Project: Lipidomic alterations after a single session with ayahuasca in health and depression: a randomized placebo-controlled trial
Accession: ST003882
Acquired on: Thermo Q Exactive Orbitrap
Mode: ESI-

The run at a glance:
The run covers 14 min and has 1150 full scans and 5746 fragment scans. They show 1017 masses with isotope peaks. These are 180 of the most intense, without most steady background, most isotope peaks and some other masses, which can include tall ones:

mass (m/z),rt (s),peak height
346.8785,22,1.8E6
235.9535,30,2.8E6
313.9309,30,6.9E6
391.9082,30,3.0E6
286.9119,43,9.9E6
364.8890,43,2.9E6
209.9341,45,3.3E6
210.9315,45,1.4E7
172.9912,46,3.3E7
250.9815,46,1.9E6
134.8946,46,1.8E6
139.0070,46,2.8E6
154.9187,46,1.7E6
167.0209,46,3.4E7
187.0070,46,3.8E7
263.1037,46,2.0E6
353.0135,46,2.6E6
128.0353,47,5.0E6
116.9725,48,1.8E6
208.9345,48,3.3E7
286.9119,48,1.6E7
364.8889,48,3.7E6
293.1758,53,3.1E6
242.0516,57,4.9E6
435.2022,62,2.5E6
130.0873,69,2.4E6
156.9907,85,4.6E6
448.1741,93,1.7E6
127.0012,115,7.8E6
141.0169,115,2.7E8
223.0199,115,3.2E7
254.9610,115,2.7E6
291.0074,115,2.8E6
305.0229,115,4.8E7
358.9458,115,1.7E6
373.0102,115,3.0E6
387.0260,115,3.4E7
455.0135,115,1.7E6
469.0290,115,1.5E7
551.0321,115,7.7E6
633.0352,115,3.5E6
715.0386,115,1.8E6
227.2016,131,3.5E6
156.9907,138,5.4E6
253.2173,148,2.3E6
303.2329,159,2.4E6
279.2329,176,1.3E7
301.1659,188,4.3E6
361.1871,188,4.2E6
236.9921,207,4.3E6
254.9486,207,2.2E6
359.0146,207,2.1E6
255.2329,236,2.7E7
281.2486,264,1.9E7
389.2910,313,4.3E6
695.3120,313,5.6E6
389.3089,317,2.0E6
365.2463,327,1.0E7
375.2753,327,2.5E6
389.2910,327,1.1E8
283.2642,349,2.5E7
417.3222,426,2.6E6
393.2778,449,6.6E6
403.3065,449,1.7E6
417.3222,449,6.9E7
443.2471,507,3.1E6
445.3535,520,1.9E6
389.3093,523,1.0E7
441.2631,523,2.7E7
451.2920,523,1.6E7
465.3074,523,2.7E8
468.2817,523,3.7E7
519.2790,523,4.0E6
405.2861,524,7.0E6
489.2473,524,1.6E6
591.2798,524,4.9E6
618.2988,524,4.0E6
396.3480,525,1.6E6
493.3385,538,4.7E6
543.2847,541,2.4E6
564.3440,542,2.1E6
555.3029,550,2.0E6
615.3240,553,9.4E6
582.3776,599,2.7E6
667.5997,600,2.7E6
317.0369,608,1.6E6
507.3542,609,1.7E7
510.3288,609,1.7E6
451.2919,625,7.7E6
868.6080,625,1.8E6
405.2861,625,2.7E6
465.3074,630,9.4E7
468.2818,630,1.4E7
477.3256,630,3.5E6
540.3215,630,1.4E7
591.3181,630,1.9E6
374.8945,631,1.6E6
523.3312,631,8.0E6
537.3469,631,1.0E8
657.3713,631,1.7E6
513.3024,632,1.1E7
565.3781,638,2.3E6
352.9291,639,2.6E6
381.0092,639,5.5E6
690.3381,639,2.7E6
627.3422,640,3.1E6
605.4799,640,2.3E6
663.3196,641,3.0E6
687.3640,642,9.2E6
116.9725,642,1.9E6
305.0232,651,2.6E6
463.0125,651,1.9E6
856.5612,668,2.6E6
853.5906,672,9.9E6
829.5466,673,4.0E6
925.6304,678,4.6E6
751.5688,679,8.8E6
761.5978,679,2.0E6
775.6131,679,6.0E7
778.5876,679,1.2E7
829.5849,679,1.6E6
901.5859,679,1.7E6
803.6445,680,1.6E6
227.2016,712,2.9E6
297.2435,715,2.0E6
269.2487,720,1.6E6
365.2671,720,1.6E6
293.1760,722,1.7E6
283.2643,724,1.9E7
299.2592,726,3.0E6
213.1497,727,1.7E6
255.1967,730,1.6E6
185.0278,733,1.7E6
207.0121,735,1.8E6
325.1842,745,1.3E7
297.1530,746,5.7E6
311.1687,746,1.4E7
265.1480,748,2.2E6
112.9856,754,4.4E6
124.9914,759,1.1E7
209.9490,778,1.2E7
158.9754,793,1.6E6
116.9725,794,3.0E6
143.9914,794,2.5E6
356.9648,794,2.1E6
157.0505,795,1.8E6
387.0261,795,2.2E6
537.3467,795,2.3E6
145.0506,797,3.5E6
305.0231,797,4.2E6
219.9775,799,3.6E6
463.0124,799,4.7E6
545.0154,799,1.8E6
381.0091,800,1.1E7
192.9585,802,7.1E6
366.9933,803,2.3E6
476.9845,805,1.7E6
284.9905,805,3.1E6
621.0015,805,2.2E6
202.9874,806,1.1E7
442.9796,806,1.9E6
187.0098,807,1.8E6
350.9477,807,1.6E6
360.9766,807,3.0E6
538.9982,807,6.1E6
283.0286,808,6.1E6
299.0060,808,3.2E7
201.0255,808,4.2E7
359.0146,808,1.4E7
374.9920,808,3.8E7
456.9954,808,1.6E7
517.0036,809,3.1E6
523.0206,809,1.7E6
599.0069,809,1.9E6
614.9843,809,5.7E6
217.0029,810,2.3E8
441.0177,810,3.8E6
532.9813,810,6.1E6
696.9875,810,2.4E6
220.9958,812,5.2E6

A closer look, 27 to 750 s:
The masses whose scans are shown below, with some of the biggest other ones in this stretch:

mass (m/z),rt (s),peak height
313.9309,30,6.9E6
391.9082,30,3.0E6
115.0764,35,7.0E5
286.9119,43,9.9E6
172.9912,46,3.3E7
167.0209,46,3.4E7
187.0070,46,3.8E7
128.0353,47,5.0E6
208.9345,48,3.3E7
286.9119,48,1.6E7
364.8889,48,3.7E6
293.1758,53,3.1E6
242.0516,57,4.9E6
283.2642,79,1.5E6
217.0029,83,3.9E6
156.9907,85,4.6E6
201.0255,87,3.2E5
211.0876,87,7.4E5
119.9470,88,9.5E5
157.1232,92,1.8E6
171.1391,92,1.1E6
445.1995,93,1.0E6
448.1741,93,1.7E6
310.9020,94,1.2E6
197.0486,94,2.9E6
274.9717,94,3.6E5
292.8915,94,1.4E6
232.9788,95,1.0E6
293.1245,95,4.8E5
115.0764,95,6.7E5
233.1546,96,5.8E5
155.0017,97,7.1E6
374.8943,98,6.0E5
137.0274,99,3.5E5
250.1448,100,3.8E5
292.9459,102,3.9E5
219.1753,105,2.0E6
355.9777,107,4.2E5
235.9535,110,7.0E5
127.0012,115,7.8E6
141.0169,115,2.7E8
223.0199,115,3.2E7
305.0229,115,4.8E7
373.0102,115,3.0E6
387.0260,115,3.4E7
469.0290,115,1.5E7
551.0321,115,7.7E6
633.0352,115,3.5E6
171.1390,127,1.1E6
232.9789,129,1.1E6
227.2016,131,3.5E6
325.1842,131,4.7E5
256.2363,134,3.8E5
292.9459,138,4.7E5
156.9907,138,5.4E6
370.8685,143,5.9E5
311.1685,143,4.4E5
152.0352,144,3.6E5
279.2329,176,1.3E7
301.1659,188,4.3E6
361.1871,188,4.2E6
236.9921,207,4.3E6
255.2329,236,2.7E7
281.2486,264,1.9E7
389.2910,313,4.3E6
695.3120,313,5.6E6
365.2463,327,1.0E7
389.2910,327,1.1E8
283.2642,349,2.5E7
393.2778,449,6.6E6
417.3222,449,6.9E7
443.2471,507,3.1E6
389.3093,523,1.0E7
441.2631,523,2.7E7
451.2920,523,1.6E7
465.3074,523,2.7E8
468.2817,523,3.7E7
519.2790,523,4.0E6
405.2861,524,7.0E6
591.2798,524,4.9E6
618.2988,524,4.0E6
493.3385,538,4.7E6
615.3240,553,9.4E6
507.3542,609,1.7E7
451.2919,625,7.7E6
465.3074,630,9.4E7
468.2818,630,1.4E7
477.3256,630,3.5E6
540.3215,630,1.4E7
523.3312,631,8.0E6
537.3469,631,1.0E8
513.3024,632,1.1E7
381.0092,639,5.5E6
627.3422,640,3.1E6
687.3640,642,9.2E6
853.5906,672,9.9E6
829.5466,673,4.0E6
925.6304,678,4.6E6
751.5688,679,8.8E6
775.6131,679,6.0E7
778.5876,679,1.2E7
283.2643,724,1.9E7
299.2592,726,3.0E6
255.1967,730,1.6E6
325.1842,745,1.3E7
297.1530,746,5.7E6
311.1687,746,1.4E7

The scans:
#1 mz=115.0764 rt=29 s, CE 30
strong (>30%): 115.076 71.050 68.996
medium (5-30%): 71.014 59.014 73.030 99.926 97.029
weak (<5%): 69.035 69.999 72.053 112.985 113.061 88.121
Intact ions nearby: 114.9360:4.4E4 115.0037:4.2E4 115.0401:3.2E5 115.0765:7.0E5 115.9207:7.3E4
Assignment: C6H11O2-; most likely C6H12O2 as [M-H]-. No structure assigned. Likely class: Fatty Acyls.
Structure candidates for C6H12O2 [M-H]-, most likely first: hexanoate, CCCCCC(=O)O, p=46%; 2-ethylbutyric acid, CCC(CC)C(=O)O, p=5%; 2-Methylvaleric Acid, CCCC(C)C(=O)O, p=5%; 2,3-dimethylbutyric acid, CC(C)C(C)C(=O)O, p=5%; 4-Methylvaleric acid, CC(C)CCC(=O)O, p=4%; something else, p=35%
Peak assignments: 59.014 C2H3O2- (loss of C4H8); 69.035 C4H5O- (loss of C2H6O); 71.014 C3H3O2- (loss of C3H8); 71.050 C4H7O- (loss of C2H4O); 73.030 C3H5O2- (loss of C3H6); 115.076 C6H11O2- (precursor)

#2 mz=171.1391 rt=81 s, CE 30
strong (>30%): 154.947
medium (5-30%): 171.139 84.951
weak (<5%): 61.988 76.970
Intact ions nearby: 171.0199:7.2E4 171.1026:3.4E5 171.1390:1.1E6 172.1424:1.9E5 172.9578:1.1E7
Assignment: C10H19O2-; most likely C10H20O2 as [M-H]-. No structure assigned. Much of the strong signal is not assigned to this ion.

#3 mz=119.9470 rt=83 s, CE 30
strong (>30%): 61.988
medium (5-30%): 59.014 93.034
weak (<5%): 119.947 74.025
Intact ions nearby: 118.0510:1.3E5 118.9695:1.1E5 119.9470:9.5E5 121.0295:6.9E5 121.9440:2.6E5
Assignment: Unknown.

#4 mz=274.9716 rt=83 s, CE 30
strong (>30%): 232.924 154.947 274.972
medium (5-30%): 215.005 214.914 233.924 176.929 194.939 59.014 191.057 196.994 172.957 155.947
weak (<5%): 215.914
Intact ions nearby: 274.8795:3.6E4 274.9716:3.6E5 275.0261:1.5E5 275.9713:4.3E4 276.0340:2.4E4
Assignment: Reads as inorganic or metal-containing ion.

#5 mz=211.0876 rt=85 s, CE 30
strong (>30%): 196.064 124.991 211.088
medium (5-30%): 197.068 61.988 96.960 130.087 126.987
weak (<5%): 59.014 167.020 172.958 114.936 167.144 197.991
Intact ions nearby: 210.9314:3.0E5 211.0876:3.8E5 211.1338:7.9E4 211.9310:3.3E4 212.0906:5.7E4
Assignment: C13H11N2O-; most likely C13H12N2O as [M-H]-. No structure assigned. The spectrum may be mixed.
Structure candidates for C13H12N2O [M-H]-, most likely first: Harmine, COc1ccc2c(c1)[nH]c1c(C)nccc12, p=16%; something else, p=84%
Peak assignments: 196.064 C12H8N2O-•; 211.088 C13H11N2O- (precursor)

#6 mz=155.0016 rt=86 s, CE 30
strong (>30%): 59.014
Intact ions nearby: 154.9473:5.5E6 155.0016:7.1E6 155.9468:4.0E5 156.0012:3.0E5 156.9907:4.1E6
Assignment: Small ions: 59.014 C2H3O2-. Formula candidates: C3H7O5S-, score 0.50. Top candidate: [M-H]- of C3H8O5S.

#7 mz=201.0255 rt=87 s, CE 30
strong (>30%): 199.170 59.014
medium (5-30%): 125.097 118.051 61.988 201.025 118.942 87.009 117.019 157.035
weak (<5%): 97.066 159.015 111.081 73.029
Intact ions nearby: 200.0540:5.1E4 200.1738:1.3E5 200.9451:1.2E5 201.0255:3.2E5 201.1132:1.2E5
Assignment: Not annotated.

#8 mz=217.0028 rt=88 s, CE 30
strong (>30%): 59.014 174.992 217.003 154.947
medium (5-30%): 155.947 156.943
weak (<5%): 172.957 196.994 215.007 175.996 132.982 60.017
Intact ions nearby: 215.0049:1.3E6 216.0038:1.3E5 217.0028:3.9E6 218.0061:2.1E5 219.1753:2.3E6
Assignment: Mass differences fit C2H2O to 174.992. Small ions: 59.014 C2H3O2-.

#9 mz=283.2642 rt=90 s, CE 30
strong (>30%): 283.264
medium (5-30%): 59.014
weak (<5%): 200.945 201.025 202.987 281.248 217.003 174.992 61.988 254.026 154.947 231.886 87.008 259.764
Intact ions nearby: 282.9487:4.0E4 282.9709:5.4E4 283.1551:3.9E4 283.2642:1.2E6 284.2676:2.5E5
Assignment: Ion formula C18H35O2-; adduct and structure open.

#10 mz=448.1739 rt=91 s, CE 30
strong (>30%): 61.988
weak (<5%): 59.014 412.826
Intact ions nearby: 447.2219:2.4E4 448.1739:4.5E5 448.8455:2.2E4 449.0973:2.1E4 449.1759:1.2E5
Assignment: Formula candidates: C19H31NO9P-, score 0.77.

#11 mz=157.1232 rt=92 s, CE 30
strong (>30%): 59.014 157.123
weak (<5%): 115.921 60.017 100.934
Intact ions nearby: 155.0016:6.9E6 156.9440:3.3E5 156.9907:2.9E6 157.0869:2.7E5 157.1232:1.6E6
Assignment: Tentatively Heptyl acetate, CCCCCCCOC(C)=O (C9H18O2, [M-H]-). The spectrum may be mixed.
Structure candidates for C9H18O2 [M-H]-, most likely first: Heptyl acetate, CCCCCCCOC(C)=O, p=66%; something else, p=34%
Peak assignments: 59.014 C2H3O2- (loss of C7H14); 157.123 C9H17O2- (precursor)

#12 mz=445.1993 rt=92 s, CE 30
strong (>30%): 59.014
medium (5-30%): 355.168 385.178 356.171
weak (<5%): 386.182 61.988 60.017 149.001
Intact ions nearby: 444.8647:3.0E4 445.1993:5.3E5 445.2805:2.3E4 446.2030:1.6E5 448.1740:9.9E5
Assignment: Mass differences fit C2H4O2 to 385.178. Small ions: 59.014 C2H3O2-.

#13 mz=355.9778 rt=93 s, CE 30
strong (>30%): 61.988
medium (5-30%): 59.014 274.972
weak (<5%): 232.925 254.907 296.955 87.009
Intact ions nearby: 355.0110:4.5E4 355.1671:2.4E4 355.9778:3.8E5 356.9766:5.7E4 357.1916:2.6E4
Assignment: Small ions: 59.014 C2H3O2-. Formula candidates: C13H11BrNO6-, score 0.73.

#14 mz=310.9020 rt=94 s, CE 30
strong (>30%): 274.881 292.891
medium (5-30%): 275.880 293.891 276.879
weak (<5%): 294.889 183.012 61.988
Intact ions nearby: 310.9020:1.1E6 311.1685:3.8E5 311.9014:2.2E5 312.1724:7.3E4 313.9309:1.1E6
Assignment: Reads as inorganic or metal-containing ion.

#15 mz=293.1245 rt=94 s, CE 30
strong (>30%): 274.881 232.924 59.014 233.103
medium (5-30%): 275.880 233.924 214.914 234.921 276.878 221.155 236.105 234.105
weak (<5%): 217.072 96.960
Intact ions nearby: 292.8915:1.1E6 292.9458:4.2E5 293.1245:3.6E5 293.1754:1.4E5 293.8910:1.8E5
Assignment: Mass differences fit C2H4O2 to 233.103. Small ions: 59.014 C2H3O2-. The spectrum may be mixed.

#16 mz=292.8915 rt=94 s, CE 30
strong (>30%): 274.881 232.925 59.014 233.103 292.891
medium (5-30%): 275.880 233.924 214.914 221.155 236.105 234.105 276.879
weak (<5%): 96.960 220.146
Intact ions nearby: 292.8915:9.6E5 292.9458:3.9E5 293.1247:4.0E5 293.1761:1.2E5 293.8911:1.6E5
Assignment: Reads as inorganic or metal-containing ion. This scan alone may not settle the call.

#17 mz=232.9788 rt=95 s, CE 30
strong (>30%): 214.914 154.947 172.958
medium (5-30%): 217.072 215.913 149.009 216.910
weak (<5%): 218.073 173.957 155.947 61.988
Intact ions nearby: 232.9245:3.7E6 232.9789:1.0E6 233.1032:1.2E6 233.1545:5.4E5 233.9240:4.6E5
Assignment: Reads as inorganic or metal-containing ion. The spectrum may be mixed.

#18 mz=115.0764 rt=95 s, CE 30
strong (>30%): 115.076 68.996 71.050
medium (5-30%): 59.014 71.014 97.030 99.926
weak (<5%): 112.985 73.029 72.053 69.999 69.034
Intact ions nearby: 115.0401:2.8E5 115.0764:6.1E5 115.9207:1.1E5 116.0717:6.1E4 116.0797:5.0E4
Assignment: C6H11O2-; most likely C6H12O2 as [M-H]-. No structure assigned.

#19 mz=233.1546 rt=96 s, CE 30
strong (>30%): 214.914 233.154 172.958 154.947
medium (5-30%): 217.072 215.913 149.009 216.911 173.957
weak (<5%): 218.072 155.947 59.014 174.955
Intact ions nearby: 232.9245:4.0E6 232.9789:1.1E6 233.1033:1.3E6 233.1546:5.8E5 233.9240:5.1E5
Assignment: Reads as inorganic or metal-containing ion. The spectrum may be mixed.

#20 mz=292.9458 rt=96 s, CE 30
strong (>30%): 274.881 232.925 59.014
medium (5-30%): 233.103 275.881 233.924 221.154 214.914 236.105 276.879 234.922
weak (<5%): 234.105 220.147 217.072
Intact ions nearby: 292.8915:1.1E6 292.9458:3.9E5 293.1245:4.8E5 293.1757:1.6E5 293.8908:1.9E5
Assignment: Reads as inorganic or metal-containing ion. The spectrum may be mixed.

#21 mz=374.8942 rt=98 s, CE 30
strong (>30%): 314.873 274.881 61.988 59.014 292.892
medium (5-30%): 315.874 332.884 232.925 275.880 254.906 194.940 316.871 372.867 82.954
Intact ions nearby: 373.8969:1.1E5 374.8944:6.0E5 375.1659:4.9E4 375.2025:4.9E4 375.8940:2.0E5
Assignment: Reads as inorganic or metal-containing ion.

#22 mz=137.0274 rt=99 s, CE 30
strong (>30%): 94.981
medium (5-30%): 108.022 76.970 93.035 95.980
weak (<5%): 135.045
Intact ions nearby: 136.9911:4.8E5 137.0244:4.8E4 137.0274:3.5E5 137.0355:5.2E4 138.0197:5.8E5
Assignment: Mass differences fit C3H6 to 94.981. Formula candidates: C4H9O3S-, score 0.42. The spectrum may be mixed.

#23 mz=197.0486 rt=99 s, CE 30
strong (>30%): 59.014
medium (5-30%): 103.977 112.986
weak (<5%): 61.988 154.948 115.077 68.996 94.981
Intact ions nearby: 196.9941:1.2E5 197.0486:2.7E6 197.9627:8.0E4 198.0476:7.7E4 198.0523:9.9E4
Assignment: Small ions: 59.014 C2H3O2-. Formula candidates: C6H13O5S-, score 0.72. Top candidate: [M-H]- of C6H14O5S.

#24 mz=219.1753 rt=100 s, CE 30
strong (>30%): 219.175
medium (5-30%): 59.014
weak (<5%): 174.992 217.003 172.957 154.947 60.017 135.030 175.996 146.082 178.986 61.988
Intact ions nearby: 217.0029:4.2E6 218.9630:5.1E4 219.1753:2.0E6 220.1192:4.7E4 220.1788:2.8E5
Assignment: No confident match or formula.

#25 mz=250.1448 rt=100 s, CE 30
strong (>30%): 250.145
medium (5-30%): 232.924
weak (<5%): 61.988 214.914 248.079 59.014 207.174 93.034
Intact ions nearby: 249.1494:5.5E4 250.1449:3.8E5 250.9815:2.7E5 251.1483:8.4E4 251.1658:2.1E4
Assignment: Small ions: 93.034 C6H5O-, 59.014 C2H3O2-.

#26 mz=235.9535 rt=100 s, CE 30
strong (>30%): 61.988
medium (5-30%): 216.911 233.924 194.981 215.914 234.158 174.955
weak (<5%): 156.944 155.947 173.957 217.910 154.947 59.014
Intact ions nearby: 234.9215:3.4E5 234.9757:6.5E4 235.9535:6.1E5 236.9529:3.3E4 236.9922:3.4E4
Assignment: Reads as inorganic or metal-containing ion.

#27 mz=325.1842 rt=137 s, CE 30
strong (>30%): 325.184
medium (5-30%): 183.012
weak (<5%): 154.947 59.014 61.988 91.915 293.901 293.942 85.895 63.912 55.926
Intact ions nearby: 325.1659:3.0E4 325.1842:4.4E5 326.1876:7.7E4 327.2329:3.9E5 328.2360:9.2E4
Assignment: Ion formula probably C18H29O3S-.

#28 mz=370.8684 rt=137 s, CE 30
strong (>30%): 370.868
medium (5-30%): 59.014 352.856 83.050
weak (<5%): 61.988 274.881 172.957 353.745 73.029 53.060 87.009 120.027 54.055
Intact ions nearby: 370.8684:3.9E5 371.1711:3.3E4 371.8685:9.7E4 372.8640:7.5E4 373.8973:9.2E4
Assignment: Reads as salt cluster ion (C2H4N2O10Cl2Na2K-).

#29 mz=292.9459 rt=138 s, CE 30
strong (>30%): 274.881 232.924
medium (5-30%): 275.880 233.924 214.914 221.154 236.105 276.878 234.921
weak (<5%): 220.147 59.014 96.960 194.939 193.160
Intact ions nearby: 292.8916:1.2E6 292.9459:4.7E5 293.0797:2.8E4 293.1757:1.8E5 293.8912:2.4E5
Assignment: Reads as inorganic or metal-containing ion. The spectrum may be mixed.

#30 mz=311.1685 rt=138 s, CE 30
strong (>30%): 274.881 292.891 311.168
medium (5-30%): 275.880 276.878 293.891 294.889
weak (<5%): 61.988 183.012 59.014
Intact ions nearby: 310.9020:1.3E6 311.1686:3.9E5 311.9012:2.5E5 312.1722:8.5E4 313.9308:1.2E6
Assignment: C17H27O3S-; most likely C17H28O3S as [M-H]-. No structure assigned. Much of the strong signal is not assigned to this ion. The spectrum may be mixed.

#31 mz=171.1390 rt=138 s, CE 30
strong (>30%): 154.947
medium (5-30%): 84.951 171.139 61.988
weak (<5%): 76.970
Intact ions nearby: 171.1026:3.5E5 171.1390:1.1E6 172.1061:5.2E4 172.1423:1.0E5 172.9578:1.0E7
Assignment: C10H19O2-; most likely C10H20O2 as [M-H]-. No structure assigned. Much of the strong signal is not assigned to this ion.

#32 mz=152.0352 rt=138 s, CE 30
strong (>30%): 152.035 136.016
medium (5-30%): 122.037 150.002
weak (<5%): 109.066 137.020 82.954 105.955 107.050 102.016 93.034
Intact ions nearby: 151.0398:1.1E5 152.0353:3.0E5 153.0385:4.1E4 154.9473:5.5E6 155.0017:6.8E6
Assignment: [M-H]- of C7H7NO3; a weak lead is 4-methyl-2-nitrophenol, Cc1ccc(O)c([N+](=O)[O-])c1 or something close to it.

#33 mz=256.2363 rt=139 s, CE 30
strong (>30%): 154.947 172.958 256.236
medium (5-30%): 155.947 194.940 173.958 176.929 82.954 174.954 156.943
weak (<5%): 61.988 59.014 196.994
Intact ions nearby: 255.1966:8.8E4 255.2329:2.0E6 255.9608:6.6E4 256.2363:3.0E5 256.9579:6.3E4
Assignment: Ion formula C16H31O2-; adduct and structure open. The selected precursor is its M+1 isotope peak.

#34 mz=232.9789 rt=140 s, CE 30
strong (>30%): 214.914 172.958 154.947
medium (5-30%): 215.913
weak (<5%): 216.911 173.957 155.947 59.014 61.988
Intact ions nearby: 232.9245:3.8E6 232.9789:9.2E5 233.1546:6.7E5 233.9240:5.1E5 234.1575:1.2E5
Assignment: Reads as inorganic or metal-containing ion. The spectrum may be mixed.

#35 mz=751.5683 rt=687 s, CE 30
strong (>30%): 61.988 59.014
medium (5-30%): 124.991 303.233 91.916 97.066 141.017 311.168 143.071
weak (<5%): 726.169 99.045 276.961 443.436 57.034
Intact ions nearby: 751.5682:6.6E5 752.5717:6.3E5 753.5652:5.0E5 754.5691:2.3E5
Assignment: Small ions: 143.071 C7H11O3-, 97.066 C6H9O-, 59.014 C2H3O2-.

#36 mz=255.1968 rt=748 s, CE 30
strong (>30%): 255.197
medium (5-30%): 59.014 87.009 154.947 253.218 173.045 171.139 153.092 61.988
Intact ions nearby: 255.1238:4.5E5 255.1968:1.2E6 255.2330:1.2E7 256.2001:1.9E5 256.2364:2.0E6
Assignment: Ion formula probably C15H27O3-. This scan alone may not settle the call. The spectrum may be mixed.
Peak assignments: 59.014 C2H3O2-; 87.009 C3H3O3-; 153.092 C9H13O2-; 171.139 C10H19O2- (loss of C5H8O); 255.197 C15H27O3- (precursor)

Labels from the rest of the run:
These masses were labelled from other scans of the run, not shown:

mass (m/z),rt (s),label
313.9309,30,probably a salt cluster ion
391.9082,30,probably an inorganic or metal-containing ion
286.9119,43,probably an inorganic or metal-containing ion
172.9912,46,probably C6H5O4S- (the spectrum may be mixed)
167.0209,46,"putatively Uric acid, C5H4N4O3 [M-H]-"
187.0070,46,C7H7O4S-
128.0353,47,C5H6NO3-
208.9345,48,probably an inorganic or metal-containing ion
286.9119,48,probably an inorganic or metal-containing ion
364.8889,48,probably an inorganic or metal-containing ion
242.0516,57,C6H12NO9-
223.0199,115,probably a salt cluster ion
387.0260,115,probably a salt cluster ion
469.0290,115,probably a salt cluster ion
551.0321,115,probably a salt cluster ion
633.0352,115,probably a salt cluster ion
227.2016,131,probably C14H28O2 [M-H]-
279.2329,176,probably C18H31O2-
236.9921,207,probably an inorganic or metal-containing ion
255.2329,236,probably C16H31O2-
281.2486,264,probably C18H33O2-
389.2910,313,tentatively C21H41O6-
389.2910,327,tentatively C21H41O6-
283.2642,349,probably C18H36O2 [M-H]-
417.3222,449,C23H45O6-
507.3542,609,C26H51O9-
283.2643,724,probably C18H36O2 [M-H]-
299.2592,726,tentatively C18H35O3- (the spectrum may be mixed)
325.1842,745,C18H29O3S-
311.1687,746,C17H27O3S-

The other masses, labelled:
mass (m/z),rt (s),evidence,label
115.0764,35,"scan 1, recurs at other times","probably C6H12O2 [M-H]- (perhaps background, or a peak's tail)"
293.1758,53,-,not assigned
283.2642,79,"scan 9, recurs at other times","probably C18H35O2- (perhaps background, or a peak's tail)"
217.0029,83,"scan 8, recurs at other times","not assigned (perhaps background, or a peak's tail)"
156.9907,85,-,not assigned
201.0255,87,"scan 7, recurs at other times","not assigned (perhaps background, or a peak's tail)"
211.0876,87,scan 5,probably C13H12N2O [M-H]- (the spectrum may be mixed)
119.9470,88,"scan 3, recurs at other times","not assigned (perhaps background, or a peak's tail)"
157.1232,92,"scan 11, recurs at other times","tentatively Heptyl acetate, C9H18O2 [M-H]- (the spectrum may be mixed) (perhaps background, or a peak's tail)"
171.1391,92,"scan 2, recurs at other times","probably C10H20O2 [M-H]- (the spectrum may be mixed) (perhaps background, or a peak's tail)"
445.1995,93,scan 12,not assigned
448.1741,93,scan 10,not assigned
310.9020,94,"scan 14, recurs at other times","probably an inorganic or metal-containing ion (perhaps background, or a peak's tail)"
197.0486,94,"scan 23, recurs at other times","not assigned (perhaps background, or a peak's tail)"
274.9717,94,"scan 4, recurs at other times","probably an inorganic or metal-containing ion (perhaps background, or a peak's tail)"
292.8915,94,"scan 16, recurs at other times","probably an inorganic or metal-containing ion (perhaps background, or a peak's tail)"
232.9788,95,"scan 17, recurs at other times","probably an inorganic or metal-containing ion (perhaps background, or a peak's tail)"
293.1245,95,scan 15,not assigned
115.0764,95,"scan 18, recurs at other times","probably C6H12O2 [M-H]- (perhaps background, or a peak's tail)"
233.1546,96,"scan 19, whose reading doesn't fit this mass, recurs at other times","not assigned (perhaps background, or a peak's tail)"
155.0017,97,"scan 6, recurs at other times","not assigned (perhaps background, or a peak's tail)"
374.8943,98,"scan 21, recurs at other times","probably an inorganic or metal-containing ion (perhaps background, or a peak's tail)"
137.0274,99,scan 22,not assigned
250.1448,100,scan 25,not assigned
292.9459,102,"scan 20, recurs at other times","probably an inorganic or metal-containing ion (perhaps background, or a peak's tail)"
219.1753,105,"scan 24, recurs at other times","not assigned (perhaps background, or a peak's tail)"
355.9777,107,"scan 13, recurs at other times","not assigned (perhaps background, or a peak's tail)"
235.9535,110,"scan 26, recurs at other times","probably an inorganic or metal-containing ion (perhaps background, or a peak's tail)"
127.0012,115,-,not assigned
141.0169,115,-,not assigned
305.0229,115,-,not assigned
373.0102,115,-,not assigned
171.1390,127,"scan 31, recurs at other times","probably C10H20O2 [M-H]- (the spectrum may be mixed) (perhaps background, or a peak's tail)"
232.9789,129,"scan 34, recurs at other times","probably an inorganic or metal-containing ion (perhaps background, or a peak's tail)"
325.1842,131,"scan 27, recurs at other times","tentatively C18H29O3S- (perhaps background, or a peak's tail)"
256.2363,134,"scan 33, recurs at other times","perhaps an isotope peak of C16H31O2- (perhaps background, or a peak's tail)"
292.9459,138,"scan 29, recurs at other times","probably an inorganic or metal-containing ion (perhaps background, or a peak's tail)"
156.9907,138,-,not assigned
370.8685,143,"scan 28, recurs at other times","probably a salt cluster ion (perhaps background, or a peak's tail)"
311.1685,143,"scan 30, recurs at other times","probably C17H28O3S [M-H]- (the spectrum may be mixed) (perhaps background, or a peak's tail)"
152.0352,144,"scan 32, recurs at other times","tentatively 4-methyl-2-nitrophenol or an isomer, C7H7NO3 [M-H]- (perhaps background, or a peak's tail)"
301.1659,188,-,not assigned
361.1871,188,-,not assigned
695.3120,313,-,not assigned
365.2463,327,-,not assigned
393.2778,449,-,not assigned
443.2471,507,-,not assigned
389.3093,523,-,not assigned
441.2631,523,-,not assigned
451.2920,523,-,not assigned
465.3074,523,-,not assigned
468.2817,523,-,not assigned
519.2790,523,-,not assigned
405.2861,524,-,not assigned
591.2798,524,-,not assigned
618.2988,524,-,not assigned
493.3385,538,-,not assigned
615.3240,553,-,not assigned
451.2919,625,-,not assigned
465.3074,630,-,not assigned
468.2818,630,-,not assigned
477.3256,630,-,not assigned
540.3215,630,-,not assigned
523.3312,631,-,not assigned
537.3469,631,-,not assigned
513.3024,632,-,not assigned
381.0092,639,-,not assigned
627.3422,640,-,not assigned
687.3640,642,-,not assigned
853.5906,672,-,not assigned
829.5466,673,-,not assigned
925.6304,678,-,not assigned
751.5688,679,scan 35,not assigned
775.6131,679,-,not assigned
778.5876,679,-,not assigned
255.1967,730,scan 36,tentatively C15H27O3- (the spectrum may be mixed)
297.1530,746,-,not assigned